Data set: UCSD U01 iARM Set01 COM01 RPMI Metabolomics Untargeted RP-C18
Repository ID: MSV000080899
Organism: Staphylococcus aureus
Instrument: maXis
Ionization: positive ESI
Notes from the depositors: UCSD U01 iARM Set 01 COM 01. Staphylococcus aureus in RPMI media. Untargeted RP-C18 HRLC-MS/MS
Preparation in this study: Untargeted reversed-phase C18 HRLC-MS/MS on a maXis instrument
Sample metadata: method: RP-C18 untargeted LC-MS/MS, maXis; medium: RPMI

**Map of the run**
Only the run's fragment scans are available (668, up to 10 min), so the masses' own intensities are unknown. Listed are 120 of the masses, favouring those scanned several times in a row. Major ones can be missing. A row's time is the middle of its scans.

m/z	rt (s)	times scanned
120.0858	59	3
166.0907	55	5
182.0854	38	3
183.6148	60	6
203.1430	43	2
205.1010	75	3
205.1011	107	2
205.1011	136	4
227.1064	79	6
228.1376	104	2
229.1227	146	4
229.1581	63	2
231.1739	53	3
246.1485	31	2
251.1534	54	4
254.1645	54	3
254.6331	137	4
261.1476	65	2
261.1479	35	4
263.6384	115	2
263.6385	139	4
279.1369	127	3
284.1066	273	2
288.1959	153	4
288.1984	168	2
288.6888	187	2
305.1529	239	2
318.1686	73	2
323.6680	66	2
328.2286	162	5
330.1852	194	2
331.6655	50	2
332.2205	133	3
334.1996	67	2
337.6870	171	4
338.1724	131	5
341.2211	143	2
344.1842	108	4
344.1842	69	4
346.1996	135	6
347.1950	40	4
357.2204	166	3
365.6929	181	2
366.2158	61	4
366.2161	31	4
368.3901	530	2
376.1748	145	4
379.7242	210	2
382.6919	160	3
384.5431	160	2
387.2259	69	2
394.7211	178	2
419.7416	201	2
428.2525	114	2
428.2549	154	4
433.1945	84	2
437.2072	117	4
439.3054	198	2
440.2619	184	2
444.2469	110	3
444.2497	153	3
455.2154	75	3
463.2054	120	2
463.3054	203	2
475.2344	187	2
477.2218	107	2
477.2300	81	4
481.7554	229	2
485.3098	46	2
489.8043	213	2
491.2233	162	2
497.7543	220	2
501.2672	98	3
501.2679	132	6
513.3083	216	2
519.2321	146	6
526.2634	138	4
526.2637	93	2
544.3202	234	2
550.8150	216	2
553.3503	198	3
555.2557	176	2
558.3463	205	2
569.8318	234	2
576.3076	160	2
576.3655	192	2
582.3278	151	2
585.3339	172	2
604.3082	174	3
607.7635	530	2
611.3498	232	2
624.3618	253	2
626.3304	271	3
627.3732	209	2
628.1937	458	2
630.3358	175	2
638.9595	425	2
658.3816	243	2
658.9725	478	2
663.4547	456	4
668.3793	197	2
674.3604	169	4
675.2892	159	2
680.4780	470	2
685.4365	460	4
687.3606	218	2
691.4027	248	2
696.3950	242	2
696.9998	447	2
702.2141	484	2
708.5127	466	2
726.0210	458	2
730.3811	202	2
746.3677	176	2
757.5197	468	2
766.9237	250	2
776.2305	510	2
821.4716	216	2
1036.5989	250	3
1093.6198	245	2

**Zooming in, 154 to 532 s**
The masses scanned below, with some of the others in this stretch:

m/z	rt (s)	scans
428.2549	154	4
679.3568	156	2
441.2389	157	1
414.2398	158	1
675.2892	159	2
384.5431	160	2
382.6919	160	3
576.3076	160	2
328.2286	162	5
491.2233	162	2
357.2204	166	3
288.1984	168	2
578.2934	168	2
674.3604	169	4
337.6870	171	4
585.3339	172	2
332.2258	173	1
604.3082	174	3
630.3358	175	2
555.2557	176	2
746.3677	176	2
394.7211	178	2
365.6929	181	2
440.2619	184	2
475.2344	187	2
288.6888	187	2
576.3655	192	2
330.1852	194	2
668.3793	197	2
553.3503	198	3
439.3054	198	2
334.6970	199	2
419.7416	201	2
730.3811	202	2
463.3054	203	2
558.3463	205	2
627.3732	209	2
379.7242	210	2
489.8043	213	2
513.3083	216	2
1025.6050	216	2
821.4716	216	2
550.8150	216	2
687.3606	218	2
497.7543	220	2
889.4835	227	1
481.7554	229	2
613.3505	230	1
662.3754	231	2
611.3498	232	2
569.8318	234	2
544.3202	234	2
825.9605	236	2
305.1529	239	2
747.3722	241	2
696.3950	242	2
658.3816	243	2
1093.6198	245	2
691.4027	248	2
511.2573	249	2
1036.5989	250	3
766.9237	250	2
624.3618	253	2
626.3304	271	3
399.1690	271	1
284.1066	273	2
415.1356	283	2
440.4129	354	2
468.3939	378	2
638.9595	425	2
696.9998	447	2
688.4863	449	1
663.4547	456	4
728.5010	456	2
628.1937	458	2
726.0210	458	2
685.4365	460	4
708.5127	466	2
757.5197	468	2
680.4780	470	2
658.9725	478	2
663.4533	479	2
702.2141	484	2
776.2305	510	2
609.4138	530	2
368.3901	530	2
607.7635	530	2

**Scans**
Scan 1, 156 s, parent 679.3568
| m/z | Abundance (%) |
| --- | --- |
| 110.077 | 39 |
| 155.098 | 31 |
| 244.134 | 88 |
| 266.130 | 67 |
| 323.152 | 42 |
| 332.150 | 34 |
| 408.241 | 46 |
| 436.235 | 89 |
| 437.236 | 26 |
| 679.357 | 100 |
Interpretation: Likely formula C29H46N10O9 ([M+H]+, ion C29H47N10O9+).
Candidates for C29H46N10O9 [M+H]+, with the chance of each: CC(C)CC(NC(=O)CNC(=O)C(CCC(N)=O)NC(=O)C(N)Cc1cnc[nH]1)C(=O)N1CCCC1C(=O)NC(CCC(N)=O)C(=O)O (46%) | CCC(C)C(NC(=O)CNC(=O)C(CCC(N)=O)NC(=O)C(N)Cc1cnc[nH]1)C(=O)N1CCCC1C(=O)NC(CCC(N)=O)C(=O)O (in silico) (5%) | other (49%)

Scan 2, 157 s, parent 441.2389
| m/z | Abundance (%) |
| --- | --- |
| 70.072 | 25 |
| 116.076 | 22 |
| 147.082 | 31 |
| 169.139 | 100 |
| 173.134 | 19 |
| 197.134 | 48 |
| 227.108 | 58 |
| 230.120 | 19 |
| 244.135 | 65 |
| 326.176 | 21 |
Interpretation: Ion formula probably C20H33N4O7+. This spectrum alone may not be enough to confirm it.
Peak assignments: 147.082: C10H11O+ | 173.134: C13H17+ | 197.134: C15H17+ | 227.108: C15H15O2+ | 230.120: C14H16NO2+ | 244.135: C15H18NO2+

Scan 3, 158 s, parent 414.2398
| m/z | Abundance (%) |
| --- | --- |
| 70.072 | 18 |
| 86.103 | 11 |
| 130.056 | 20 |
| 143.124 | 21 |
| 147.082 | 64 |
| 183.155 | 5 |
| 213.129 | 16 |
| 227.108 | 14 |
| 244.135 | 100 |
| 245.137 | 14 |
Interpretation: Ion formula probably C18H32N5O6+. This scan alone may not settle the call.
Candidates for C18H31N5O6 [M+H]+, with the chance of each: CCC(C)C(NC(=O)CN)C(=O)N1CCCC1C(=O)NC(CCC(N)=O)C(=O)O (in silico) (7%) | CC(C)CC(NC(=O)CN)C(=O)N1CCCC1C(=O)NC(CCC(N)=O)C(=O)O (in silico) (3%) | other (90%)
Peak assignments: 147.082: C10H11O+ | 213.129: C15H17O+ | 227.108: C15H15O2+ | 244.135: C15H18NO2+

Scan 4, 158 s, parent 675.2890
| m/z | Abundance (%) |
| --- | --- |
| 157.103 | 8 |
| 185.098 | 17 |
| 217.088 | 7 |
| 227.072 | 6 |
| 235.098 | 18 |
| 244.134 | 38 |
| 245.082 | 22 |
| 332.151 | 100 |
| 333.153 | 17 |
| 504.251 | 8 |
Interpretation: Likely formula C27H42N6O14 ([M+H]+, ion C27H43N6O14+). This scan alone may not settle the call.
Peak assignments: 244.134: C15H18NO2+

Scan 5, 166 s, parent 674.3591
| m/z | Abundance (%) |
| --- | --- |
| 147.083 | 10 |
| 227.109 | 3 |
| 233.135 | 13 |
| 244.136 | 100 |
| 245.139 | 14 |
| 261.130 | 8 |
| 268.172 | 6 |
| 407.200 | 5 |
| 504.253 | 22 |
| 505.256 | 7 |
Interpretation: Likely formula C32H47N7O9 ([M+H]+, ion C32H48N7O9+).
Candidates for C32H47N7O9 [M+H]+, with the chance of each: CC(N)C(=O)NC(C(=O)N1CCCC1C(=O)NC(Cc1ccc(O)cc1)C(=O)N1CCCC1C(=O)NC(CCC(N)=O)C(=O)O)C(C)C (45%) | other (55%)

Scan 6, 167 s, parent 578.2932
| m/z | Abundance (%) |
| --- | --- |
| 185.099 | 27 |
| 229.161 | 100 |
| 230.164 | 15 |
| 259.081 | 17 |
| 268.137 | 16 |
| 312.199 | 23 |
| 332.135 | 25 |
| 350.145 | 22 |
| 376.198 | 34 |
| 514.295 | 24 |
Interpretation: Ion formula probably C24H44N5O9S+. This scan alone may not settle the call.
Peak assignments: 185.099: C10H17OS+ | 350.145: C14H24NO9+

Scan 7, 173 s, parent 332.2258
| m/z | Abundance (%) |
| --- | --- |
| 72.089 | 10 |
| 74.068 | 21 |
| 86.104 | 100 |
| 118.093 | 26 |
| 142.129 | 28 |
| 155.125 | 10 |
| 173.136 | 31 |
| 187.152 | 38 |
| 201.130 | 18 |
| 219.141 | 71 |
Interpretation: Ion formula probably C20H30NO3+. This spectrum alone may not be enough to confirm it. Much of the strong signal is not assigned to this ion.

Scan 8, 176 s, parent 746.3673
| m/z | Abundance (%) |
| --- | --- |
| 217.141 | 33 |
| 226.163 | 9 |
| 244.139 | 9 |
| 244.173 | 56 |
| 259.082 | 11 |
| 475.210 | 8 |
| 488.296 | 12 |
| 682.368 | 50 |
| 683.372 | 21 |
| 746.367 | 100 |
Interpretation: Formula candidates: C42H56N3O5S2+ 0.20.

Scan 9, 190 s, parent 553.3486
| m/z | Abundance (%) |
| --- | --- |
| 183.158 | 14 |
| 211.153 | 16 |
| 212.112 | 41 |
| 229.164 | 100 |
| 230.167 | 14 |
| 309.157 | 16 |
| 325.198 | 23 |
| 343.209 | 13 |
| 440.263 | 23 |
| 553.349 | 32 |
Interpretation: Formula candidates: C33H49N2O3S+ 0.14.

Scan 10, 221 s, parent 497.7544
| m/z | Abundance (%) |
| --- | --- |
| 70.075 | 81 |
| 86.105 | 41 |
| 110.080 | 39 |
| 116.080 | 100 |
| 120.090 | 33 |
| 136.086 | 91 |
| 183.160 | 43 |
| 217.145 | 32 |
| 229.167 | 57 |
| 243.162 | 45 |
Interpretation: Not annotated.

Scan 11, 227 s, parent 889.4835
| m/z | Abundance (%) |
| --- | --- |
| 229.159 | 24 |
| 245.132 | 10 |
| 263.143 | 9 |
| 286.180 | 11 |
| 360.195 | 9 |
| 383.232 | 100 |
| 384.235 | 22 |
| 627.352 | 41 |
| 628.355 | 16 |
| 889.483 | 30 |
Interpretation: Tentatively CCC(C)C(NC(=O)C1CCCN1C(=O)CNC(=O)C1CCCN1C(=O)C(Cc1ccccc1)NC(=O)C1CCCN1C(=O)C(Cc1ccc(O)cc1)NC(=O)C(N)C(C)C)C(=O)O or a related isomer (C46H64N8O10, [M+H]+). Likely class: Carboxylic acids and derivatives.
Candidates for C46H64N8O10 [M+H]+, with the chance of each: CCC(C)C(NC(=O)C1CCCN1C(=O)CNC(=O)C1CCCN1C(=O)C(Cc1ccccc1)NC(=O)C1CCCN1C(=O)C(Cc1ccc(O)cc1)NC(=O)C(N)C(C)C)C(=O)O (38%) | other (62%)
Peak assignments: 229.159: C16H21O+ | 263.143: C19H19O+ | 889.483: C46H65N8O10+ (precursor)

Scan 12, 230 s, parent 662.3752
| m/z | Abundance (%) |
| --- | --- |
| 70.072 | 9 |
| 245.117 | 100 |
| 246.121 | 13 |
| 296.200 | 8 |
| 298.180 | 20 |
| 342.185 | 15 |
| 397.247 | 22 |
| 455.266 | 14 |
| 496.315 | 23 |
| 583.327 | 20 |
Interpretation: Formula candidates: C32H56NO13+ 0.17.

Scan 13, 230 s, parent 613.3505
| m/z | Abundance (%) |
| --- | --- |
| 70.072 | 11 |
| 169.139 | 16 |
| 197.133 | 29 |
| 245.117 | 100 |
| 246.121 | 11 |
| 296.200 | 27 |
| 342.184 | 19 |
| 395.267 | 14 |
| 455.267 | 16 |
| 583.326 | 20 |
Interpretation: Ion formula probably C29H49N4O10+.
Peak assignments: 197.133: C15H17+ | 245.117: C15H17O3+

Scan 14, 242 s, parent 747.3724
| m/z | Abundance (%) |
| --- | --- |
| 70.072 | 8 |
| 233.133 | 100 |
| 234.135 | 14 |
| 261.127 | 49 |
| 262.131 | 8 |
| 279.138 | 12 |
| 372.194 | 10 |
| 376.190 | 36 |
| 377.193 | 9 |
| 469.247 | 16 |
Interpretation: Likely formula C39H50N6O9 ([M+H]+, ion C39H51N6O9+). Likely class: Polypeptides.
Peak assignments: 233.133: C18H17+ | 261.127: C19H17O+

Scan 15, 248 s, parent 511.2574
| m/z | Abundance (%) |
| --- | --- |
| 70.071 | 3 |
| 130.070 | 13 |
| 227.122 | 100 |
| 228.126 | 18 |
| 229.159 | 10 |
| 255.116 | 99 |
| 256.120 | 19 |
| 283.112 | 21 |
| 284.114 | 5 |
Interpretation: Likely formula C27H34N4O6 ([M+H]+, ion C27H35N4O6+).
Peak assignments: 227.122: C7H19N2O6+ | 229.159: C16H21O+ | 255.116: C20H15+

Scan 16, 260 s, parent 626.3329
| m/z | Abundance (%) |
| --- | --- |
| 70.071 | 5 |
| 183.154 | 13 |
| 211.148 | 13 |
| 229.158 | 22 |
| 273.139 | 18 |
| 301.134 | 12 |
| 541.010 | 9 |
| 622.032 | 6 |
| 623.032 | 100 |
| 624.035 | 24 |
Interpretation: Likely formula C31H43N7O7 ([M+H]+, ion C31H44N7O7+). Much of the strong signal is not assigned to this ion.

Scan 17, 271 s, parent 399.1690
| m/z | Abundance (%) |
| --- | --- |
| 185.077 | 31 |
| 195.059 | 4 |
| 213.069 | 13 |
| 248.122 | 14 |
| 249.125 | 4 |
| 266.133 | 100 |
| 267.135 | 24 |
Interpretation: Likely formula C20H22N4O5 ([M+H]+, ion C20H23N4O5+). This scan alone may not settle the call.
Candidates for C20H22N4O5 [M+H]+, with the chance of each: CC(C)C(NC(=O)c1cc2c(cn1)[nH]c1ccccc12)C(=O)NC(CO)C(=O)O (in silico) (18%) | other (82%)
Peak assignments: 213.069: C17H9+

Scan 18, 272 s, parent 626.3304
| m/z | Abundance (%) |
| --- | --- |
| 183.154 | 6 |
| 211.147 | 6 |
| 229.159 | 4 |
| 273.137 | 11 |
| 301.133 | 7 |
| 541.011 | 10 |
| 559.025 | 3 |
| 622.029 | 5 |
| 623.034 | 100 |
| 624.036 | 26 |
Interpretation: Likely formula C31H43N7O7 ([M+H]+, ion C31H44N7O7+). Much of the strong signal is not assigned to this ion.

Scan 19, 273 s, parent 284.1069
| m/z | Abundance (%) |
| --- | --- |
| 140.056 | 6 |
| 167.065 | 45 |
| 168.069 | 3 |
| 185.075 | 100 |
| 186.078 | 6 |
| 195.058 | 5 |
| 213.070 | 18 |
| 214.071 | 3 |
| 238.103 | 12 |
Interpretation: Ion formula probably C15H14N3O3+. This scan alone may not settle the call. Much of the strong signal is not assigned to this ion.

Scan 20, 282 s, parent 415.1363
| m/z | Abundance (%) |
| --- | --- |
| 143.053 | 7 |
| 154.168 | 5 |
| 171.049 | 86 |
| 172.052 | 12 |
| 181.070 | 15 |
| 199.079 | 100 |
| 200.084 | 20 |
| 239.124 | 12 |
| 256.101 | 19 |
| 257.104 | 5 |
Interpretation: Level 2: nafcillin | C21H22N2O5S | [M+H]+ | CCOc1ccc2ccccc2c1C(=O)NC1C(=O)N2C1SC(C)(C)C2C(=O)O A positional isomer or stereoisomer could give the same spectrum. Class: Carboxylic acids and derivatives.
Peak assignments: 143.053: C7H11OS+ | 171.049: C8H11O2S+ | 181.070: C10H13OS+ | 199.079: C10H15O2S+ | 256.101: C12H18NO3S+

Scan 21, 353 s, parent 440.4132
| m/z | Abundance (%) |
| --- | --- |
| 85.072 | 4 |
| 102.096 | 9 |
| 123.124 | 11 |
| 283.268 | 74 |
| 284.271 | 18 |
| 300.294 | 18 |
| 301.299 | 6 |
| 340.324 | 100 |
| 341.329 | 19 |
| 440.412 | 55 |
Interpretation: Likely formula C27H53NO3 ([M+H]+, ion C27H54NO3+).

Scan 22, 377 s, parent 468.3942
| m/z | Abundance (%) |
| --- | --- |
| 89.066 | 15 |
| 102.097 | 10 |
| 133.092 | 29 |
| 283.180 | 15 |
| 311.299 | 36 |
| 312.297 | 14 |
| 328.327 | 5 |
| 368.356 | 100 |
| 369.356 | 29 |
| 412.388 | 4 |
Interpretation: Ion formula probably C24H54NO7+. This scan alone may not settle the call.

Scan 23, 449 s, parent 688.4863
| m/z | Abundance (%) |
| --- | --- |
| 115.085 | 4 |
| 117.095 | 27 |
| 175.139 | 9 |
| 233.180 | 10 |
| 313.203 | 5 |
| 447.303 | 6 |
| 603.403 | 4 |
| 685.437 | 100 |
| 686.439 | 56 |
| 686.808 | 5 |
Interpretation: Ion formula probably C44H67NO3P+. Another ion of the same compound would help confirm this. Much of the strong signal is not assigned to this ion.

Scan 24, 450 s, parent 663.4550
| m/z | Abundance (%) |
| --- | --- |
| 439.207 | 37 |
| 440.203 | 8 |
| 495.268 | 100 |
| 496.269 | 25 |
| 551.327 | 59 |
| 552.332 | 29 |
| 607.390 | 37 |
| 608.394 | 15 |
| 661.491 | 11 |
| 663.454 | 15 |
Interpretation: Putatively Tris(2,4-di-tert-butylphenyl)phosphate (C42H63O4P, [M+H]+): CC(C)(C)c1ccc(OP(=O)(Oc2ccc(C(C)(C)C)cc2C(C)(C)C)Oc2ccc(C(C)(C)C)cc2C(C)(C)C)c(C(C)(C)C)c1 No standard was run, so an isomer is possible.
Peak assignments: 439.207: C26H32O4P+ | 495.268: C30H40O4P+ | 551.327: C34H48O4P+ | 607.390: C38H56O4P+ | 663.454: C42H64O4P+ (precursor)

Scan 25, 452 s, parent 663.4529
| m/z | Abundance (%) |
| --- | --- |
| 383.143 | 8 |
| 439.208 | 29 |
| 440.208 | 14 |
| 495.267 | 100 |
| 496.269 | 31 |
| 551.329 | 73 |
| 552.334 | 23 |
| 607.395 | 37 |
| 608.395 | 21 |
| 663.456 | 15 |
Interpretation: C42H63O4P, seen as [M+H]+. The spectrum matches Tris(2,4-di-tert-butylphenyl)phosphate, c1(C(C)(C)C)ccc(OP(=O)(Oc2ccc(C(C)(C)C)cc2C(C)(C)C)Oc2ccc(C(C)(C)C)cc2C(C)(C)C)c(C(C)(C)C)c1 (MSI level 2). A positional isomer or stereoisomer could give the same spectrum.
Peak assignments: 383.143: C22H24O4P+ | 439.208: C26H32O4P+ | 495.267: C30H40O4P+ | 551.329: C34H48O4P+ | 607.395: C38H56O4P+ | 663.456: C42H64O4P+ (precursor)

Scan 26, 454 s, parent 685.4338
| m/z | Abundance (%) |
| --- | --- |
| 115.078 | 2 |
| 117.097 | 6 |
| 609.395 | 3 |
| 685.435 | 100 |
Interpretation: Comes out with scan 24, and together they fit one molecule, C42H63O4P, as [M+H]+ there and [M+Na]+ here. The ion is then C42H63NaO4P+.

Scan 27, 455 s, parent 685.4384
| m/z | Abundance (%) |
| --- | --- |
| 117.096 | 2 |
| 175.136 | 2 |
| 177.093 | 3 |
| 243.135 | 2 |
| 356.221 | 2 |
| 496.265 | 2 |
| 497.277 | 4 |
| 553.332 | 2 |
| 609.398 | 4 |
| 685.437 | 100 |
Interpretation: Elutes with scan 24, and together they fit one molecule, C42H63O4P, as [M+H]+ there and [M+Na]+ here. That would make the ion C42H63NaO4P+.

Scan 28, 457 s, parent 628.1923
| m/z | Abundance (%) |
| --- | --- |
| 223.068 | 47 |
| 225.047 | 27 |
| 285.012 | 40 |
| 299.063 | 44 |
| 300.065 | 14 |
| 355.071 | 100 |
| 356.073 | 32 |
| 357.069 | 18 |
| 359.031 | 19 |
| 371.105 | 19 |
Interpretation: Reads as siloxane background ion.

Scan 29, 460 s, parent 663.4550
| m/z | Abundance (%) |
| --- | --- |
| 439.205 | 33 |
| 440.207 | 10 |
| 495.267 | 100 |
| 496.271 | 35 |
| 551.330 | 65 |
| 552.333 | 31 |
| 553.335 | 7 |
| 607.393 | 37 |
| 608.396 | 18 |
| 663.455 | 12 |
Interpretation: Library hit: Tris(2,4-di-tert-butylphenyl)phosphate; C42H63O4P; [M+H]+; CC(C)(C)c1ccc(OP(=O)(Oc2ccc(C(C)(C)C)cc2C(C)(C)C)Oc2ccc(C(C)(C)C)cc2C(C)(C)C)c(C(C)(C)C)c1.
Peak assignments: 439.205: C26H32O4P+ | 495.267: C30H40O4P+ | 551.330: C34H48O4P+ | 607.393: C38H56O4P+ | 663.455: C42H64O4P+ (precursor)

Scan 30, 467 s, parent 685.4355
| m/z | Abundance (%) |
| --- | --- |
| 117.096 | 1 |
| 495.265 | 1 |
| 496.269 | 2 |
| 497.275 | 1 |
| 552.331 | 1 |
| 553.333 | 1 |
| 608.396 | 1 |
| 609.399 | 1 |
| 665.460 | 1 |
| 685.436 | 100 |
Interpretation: This mass peaks at the same time as that of scan 24, and together they fit one molecule, C42H63O4P, as [M+H]+ there and [M+Na]+ here. [M+Na]+ of C42H63O4P, probably Tris(2,4-di-tert-butylphenyl)phosphate, CC(C)(C)c1ccc(OP(=O)(Oc2ccc(C(C)(C)C)cc2C(C)(C)C)Oc2ccc(C(C)(C)C)cc2C(C)(C)C)c(C(C)(C)C)c1. Likely class: Organic phosphoric acids and derivatives. Another ion of the same compound would help confirm this.
Peak assignments: 497.275: C28H43NaO4P+ | 609.399: C36H59NaO4P+ | 685.436: C42H63NaO4P+ (precursor)

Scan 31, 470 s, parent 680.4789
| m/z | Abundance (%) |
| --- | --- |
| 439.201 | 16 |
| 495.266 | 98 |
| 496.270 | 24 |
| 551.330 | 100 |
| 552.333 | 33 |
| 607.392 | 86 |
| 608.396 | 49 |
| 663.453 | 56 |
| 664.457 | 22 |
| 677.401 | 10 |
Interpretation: Ion formula probably C42H67NO4P+. Likely class: Organic phosphoric acids and derivatives.
Peak assignments: 439.201: C26H32O4P+ | 495.266: C30H40O4P+ | 551.330: C34H48O4P+ | 607.392: C38H56O4P+ | 663.453: C42H64O4P+

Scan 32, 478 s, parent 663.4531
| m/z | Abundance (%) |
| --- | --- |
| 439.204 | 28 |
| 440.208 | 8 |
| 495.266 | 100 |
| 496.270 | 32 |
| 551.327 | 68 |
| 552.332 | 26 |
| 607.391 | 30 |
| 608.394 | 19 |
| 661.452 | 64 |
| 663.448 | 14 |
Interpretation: [M+H]+, C42H63O4P, CC(C)(C)c1ccc(OP(=O)(Oc2ccc(C(C)(C)C)cc2C(C)(C)C)Oc2ccc(C(C)(C)C)cc2C(C)(C)C)c(C(C)(C)C)c1, Tris(2,4-di-tert-butylphenyl)phosphate [level 2]. (Organic phosphoric acids and derivatives).
Peak assignments: 439.204: C26H32O4P+ | 495.266: C30H40O4P+ | 551.327: C34H48O4P+ | 607.391: C38H56O4P+ | 663.448: C42H64O4P+ (precursor)

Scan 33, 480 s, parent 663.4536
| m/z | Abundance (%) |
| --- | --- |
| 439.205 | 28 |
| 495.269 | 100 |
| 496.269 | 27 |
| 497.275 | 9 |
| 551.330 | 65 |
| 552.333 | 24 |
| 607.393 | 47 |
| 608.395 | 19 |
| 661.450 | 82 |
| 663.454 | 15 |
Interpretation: Level 2: Tris(2,4-di-tert-butylphenyl)phosphate | C42H63O4P | [M+H]+ | CC(C)(C)c1ccc(OP(=O)(Oc2ccc(C(C)(C)C)cc2C(C)(C)C)Oc2ccc(C(C)(C)C)cc2C(C)(C)C)c(C(C)(C)C)c1. (Organic acids and derivatives > Organic phosphoric acids and derivatives).
Peak assignments: 439.205: C26H32O4P+ | 495.269: C30H40O4P+ | 551.330: C34H48O4P+ | 607.393: C38H56O4P+ | 663.454: C42H64O4P+ (precursor)

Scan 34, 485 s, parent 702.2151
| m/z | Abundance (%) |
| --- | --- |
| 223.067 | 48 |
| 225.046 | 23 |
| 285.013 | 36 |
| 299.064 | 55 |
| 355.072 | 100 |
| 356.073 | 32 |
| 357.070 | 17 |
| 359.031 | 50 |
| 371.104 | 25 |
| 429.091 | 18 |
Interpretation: Reads as siloxane background ion.

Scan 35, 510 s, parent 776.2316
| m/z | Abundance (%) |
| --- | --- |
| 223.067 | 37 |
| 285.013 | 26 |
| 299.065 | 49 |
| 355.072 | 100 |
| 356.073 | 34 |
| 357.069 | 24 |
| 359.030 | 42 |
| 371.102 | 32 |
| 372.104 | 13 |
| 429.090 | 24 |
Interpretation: Reads as siloxane background ion.

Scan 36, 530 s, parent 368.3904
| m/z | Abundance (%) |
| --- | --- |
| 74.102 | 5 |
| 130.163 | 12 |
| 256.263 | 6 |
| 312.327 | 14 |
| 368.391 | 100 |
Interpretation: Likely formula C24H49NO ([M+H]+, ion C24H50NO+). Likely class: Fatty Acyls.
Candidates for C24H49NO [M+H]+, with the chance of each: N,N-dibutylhexadecanamide, CCCCCCCCCCCCCCCC(=O)N(CCCC)CCCC (27%) | N-octylhexadecanamide, CCCCCCCCCCCCCCCC(=O)NCCCCCCCC (8%) | CCCCCCCCCCCCCCCC(=O)N(CC(C)C)CC(C)C (in silico) (3%) | other (62%)
Peak assignments: 256.263: C16H34NO+ | 312.327: C20H42NO+ | 368.391: C24H50NO+ (precursor)

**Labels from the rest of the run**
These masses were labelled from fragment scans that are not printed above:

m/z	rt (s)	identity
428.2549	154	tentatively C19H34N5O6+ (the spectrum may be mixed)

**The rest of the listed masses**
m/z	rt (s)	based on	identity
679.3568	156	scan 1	probably C29H46N10O9 [M+H]+
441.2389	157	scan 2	tentatively C20H33N4O7+
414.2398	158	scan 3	tentatively C18H32N5O6+
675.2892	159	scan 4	probably C27H42N6O14 [M+H]+
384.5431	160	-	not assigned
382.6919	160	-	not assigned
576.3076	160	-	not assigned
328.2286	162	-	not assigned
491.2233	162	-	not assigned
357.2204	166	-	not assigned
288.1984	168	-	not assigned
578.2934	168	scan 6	tentatively C24H44N5O9S+
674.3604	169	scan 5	probably C32H47N7O9 [M+H]+
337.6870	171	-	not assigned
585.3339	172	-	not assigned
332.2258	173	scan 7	tentatively C20H30NO3+ (the spectrum may be mixed)
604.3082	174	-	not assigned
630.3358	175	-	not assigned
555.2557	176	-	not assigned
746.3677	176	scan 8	not assigned
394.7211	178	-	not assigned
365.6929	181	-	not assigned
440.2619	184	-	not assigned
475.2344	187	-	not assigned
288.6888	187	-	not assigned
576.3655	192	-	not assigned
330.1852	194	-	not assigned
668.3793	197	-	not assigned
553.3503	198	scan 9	not assigned
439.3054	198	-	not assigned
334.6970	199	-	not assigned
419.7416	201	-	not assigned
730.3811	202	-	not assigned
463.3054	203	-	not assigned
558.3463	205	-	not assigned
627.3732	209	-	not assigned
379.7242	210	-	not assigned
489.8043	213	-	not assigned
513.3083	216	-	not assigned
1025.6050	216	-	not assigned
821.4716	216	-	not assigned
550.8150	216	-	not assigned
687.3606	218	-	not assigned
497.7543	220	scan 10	not assigned
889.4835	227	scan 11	tentatively CCC(C)C(NC(=O)C1CCCN1C(=O)CNC(=O)C1CCCN1C(=O)C(Cc1ccccc1)NC(=O)C1CCCN1C(=O)C(Cc1ccc(O)cc1)NC(=O)C(N)C(C)C)C(=O)O or an isomer, C46H64N8O10 [M+H]+
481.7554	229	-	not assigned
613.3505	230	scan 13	tentatively C29H49N4O10+
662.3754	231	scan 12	not assigned
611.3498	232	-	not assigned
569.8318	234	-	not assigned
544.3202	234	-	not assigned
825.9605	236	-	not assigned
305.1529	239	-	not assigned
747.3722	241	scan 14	probably C39H50N6O9 [M+H]+
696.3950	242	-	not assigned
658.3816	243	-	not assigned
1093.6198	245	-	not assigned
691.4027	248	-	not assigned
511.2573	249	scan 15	probably C27H34N4O6 [M+H]+
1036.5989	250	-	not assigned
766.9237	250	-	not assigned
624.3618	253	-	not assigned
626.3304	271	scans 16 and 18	probably C31H43N7O7 [M+H]+ (the spectrum may be mixed)
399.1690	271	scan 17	probably C20H22N4O5 [M+H]+
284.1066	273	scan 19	tentatively C15H14N3O3+ (the spectrum may be mixed)
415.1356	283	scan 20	putatively nafcillin, C21H22N2O5S [M+H]+
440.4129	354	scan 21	probably C27H53NO3 [M+H]+
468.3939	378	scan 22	tentatively C24H54NO7+
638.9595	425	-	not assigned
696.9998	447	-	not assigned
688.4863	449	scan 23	tentatively C44H67NO3P+ (the spectrum may be mixed)
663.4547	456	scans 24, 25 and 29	putatively Tris(2,4-di-tert-butylphenyl)phosphate, C42H63O4P [M+H]+, usually a lab contaminant
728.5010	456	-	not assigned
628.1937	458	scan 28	probably a siloxane background ion
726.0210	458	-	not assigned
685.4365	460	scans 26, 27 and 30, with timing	probably [M+Na]+ of the molecule that gives 663.4547 (putatively Tris(2,4-di-tert-butylphenyl)phosphate), usually a lab contaminant
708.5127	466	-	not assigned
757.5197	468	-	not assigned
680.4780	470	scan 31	tentatively C42H67NO4P+
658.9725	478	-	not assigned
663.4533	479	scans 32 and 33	putatively Tris(2,4-di-tert-butylphenyl)phosphate, C42H63O4P [M+H]+, usually a lab contaminant
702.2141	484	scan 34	probably a siloxane background ion
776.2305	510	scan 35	probably a siloxane background ion
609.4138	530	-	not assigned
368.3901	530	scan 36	probably C24H49NO [M+H]+
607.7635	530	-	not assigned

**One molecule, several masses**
- At 456 s, 2 masses probably come from one molecule, putatively Tris(2,4-di-tert-butylphenyl)phosphate (C42H63O4P), usually a lab contaminant: 663.4547 [M+H]+ and 685.4365 [M+Na]+.